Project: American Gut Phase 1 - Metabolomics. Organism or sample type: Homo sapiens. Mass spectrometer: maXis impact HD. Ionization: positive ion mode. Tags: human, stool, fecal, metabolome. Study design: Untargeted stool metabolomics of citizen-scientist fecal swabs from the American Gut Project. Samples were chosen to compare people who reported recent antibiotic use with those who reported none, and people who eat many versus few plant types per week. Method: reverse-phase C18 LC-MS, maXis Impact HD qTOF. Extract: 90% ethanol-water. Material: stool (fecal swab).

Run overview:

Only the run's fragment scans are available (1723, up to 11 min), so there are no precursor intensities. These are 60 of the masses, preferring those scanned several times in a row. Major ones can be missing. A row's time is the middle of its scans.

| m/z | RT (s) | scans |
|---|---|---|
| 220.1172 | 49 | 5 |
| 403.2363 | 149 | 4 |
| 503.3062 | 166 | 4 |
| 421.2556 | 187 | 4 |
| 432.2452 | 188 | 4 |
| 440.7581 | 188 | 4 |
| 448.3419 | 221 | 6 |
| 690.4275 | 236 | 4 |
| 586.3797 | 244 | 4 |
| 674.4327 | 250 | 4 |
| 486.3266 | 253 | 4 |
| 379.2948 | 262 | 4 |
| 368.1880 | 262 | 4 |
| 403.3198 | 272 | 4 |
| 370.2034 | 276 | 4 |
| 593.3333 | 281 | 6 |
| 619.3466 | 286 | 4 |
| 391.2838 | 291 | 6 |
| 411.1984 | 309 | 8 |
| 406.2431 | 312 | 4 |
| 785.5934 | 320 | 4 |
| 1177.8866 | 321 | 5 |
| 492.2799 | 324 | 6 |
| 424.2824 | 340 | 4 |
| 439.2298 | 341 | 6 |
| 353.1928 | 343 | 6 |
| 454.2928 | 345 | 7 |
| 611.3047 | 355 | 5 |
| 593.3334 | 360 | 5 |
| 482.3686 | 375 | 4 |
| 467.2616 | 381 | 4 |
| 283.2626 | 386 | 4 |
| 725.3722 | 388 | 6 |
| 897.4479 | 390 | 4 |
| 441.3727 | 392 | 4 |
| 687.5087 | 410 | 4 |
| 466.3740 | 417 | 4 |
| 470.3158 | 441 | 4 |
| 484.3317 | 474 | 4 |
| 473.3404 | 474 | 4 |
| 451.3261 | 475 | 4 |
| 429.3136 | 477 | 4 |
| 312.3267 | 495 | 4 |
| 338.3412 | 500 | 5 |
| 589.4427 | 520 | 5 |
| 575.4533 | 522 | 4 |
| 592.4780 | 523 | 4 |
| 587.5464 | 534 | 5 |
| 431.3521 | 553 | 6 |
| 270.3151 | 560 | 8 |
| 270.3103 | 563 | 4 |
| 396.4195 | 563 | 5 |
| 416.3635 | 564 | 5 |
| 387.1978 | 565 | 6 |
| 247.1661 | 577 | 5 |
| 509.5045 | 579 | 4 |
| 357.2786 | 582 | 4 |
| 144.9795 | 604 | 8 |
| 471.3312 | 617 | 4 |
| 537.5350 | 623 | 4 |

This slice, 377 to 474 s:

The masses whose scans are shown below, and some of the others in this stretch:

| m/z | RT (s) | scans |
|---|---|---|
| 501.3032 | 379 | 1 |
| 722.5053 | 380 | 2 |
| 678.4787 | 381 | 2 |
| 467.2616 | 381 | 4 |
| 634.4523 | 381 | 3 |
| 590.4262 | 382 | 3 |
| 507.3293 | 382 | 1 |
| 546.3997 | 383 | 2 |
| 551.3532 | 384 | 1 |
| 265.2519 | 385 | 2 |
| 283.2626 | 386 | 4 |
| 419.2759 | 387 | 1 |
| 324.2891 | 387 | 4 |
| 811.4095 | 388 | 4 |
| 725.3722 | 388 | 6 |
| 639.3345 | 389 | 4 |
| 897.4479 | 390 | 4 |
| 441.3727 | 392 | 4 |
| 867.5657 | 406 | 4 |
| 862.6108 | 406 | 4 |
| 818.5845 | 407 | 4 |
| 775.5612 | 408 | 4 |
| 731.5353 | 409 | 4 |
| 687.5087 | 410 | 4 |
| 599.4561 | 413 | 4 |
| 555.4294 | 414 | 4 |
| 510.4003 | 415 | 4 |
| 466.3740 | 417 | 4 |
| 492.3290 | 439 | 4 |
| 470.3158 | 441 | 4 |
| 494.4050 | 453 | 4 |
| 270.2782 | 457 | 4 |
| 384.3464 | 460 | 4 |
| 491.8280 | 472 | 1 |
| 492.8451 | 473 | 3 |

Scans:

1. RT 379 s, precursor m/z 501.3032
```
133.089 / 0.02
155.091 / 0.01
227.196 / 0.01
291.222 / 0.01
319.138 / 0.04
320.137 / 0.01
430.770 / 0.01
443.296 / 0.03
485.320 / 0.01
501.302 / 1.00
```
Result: Ion formula probably C24H46NaO9+. This scan alone may not settle the call.

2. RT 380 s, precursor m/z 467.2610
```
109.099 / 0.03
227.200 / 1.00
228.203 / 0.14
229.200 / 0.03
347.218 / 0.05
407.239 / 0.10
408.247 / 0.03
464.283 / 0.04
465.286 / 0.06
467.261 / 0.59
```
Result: C23H40NaO8+; most likely C23H40O8 as [M+Na]+. No structure assigned. Confidence 0.85.
Peak formulas, by exact mass:
227.200: C14H27O2+
347.218: C19H32NaO4+ (C4H8O4 lost)
407.239: C21H36NaO6+ (C2H4O2 lost)
467.261: C23H40NaO8+ (precursor)

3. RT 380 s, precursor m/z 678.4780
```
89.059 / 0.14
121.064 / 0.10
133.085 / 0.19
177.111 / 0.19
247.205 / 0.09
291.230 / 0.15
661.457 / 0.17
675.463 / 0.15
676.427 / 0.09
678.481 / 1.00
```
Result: C35H68NO11+; most likely C35H64O11 as [M+NH4]+. No structure assigned.

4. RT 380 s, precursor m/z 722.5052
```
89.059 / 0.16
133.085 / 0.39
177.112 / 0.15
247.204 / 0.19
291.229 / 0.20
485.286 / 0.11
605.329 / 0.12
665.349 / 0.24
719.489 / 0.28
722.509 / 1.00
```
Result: The ion is C37H72NO12+. This scan alone may not settle the call.

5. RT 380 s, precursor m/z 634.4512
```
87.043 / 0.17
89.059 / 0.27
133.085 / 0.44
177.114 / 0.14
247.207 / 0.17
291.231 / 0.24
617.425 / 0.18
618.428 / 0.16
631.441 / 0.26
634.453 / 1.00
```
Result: The ion is C33H64NO10+. This scan alone may not settle the call.

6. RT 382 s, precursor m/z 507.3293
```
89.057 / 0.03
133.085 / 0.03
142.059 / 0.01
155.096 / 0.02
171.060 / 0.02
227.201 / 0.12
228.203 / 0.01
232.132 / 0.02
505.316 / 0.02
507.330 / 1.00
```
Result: C27H48NaO7+; most likely C27H48O7 as [M+Na]+. No structure assigned. Confidence 0.84. Class: Benzene and substituted derivatives. This scan alone may not settle the call.
Chance of each structure for C27H48O7 [M+Na]+:
CCCCCCC(C)(C)c1ccc(OCCOCCOCCOCCOCCOCCO)cc1 0.39
CCC(C)CCC(CC)c1ccc(OCCOCCOCCOCCOCCOCCO)cc1 0.03
CCC(C)(C)CC(C)(C)c1ccc(OCCOCCOCCOCCOCCOCCO)cc1 (in silico) 0.03
other 0.55
Peak formulas, by exact mass:
227.201: C14H27O2+
507.330: C27H48NaO7+ (precursor)

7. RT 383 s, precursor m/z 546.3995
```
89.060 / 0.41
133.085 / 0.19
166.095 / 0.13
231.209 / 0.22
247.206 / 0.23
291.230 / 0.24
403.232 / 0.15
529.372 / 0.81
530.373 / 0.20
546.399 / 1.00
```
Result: C29H56NO8+; most likely C29H52O8 as [M+NH4]+. No structure assigned. Confidence 0.85.
Chance of each structure for C29H52O8 [M+NH4]+:
CCCCCCC(C)(C)c1ccc(OCCOCCOCCOCCOCCOCCOCCO)cc1 0.21
CCCCCCCCCc1ccc(OCCOCCOCCOCCOCCOCCOCCO)cc1 0.12
other 0.67
Peak formulas, by exact mass:
231.209: C17H27+
247.206: C17H27O+
291.230: C19H31O2+
403.232: C20H35O8+ (C9H21N lost)
529.372: C29H53O8+ (NH3 lost)
546.399: C29H56NO8+ (precursor)

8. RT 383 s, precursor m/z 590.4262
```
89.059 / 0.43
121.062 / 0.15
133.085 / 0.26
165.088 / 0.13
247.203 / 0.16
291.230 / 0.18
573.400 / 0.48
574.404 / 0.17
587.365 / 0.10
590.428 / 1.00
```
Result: Tentatively CCCCCCCCCc1ccc(OCCOCCOCCOCCOCCOCCOCCOCCO)cc1 (C31H56O9, [M+NH4]+). This scan alone may not settle the call. Confidence 0.62.
Chance of each structure for C31H56O9 [M+NH4]+:
CCCCCCCCCc1ccc(OCCOCCOCCOCCOCCOCCOCCOCCO)cc1 0.62
other 0.38
Peak formulas, by exact mass:
291.230: C19H31O2+
573.400: C31H57O9+ (NH3 lost)
590.428: C31H60NO9+ (precursor)

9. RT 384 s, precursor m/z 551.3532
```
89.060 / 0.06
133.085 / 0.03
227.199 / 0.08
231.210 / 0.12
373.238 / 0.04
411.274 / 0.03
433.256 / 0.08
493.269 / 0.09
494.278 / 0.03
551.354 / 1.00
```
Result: Appears at about the same time as scan 7, and the two masses fit one molecule, C29H52O8, as [M+NH4]+ there and [M+Na]+ here. The ion is then C29H52NaO8+.
Peak formulas, by exact mass:
227.199: C14H27O2+
231.210: C17H27+
411.274: C23H39O6+ (C6H13NaO2 lost)
433.256: C23H38NaO6+ (C6H14O2 lost)
551.354: C29H52NaO8+ (precursor)

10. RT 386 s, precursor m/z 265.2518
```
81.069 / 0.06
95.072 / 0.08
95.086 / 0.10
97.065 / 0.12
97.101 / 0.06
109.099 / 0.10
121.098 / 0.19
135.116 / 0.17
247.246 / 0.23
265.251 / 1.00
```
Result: The ion is C18H33O+. Possibly formed in the source.

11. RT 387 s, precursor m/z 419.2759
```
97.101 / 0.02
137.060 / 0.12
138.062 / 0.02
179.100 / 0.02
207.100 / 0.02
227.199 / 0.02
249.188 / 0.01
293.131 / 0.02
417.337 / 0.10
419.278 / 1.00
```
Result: The ion is C23H40NaO5+. This ion alone may not settle the call.

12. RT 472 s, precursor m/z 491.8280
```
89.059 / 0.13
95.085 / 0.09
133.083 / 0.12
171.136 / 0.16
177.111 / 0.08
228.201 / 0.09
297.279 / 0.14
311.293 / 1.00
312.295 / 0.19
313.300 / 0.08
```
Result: Small ions: 95.085 C7H11+, 89.059 C4H9O2+.

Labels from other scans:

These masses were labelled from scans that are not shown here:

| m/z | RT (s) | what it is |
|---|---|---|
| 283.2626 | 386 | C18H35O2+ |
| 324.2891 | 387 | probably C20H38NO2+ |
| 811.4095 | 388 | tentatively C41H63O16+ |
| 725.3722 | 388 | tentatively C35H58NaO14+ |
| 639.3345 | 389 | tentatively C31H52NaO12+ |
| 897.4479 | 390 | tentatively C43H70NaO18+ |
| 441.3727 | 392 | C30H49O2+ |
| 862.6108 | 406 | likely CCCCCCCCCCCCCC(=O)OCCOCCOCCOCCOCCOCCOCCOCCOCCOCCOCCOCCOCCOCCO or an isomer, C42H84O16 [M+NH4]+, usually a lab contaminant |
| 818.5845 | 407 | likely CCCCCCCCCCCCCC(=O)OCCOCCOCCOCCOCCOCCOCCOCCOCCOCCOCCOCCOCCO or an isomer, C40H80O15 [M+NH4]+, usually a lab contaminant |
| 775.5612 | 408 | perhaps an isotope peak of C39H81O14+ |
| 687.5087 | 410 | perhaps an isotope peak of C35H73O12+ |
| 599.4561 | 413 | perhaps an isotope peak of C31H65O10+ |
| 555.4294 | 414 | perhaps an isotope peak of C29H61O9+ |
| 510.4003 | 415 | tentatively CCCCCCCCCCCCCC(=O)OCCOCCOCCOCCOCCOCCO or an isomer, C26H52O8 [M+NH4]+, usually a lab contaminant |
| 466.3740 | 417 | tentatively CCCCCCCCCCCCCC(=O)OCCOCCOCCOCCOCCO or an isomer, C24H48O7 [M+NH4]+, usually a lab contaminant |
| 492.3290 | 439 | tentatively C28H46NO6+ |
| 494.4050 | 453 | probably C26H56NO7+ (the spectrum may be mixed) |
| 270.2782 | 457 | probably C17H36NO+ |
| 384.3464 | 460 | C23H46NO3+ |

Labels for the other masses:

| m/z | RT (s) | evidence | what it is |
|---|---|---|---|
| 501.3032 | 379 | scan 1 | tentatively C24H46NaO9+ |
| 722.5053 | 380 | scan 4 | probably C37H72NO12+, in a PEG-type series, so probably a contaminant |
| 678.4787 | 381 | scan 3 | probably C35H64O11 [M+NH4]+, in a PEG-type series, so probably a contaminant |
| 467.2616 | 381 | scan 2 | probably C23H40O8 [M+Na]+ |
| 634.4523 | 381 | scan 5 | probably C33H64NO10+, in a PEG-type series, so probably a contaminant |
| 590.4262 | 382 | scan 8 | tentatively CCCCCCCCCc1ccc(OCCOCCOCCOCCOCCOCCOCCOCCO)cc1, C31H56O9 [M+NH4]+, usually a lab contaminant |
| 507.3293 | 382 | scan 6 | probably C27H48O7 [M+Na]+ |
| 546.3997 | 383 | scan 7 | probably C29H52O8 [M+NH4]+, in a PEG-type series, so probably a contaminant |
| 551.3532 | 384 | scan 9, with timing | probably [M+Na]+ of the molecule that gives 546.3997 (C29H52O8), in a PEG-type series, so probably a contaminant |
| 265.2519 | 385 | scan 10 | probably C18H33O+ |
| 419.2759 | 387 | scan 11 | probably C23H40NaO5+ |
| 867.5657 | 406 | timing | probably [M+Na]+ of the molecule that gives 862.6108 (C42H84O16), usually a lab contaminant |
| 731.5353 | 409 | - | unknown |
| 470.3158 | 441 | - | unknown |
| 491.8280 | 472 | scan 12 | unknown |
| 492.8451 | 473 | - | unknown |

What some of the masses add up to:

- At 383 s, 2 masses probably come from one molecule, C29H52O8, in a PEG-type series, so probably a contaminant: 546.3997 [M+NH4]+ and 551.3532 [M+Na]+.
- At 406 s, 2 masses probably come from one molecule, likely CCCCCCCCCCCCCC(=O)OCCOCCOCCOCCOCCOCCOCCOCCOCCOCCOCCOCCOCCOCCO or an isomer (C42H84O16), usually a lab contaminant: 862.6108 [M+NH4]+ and 867.5657 [M+Na]+.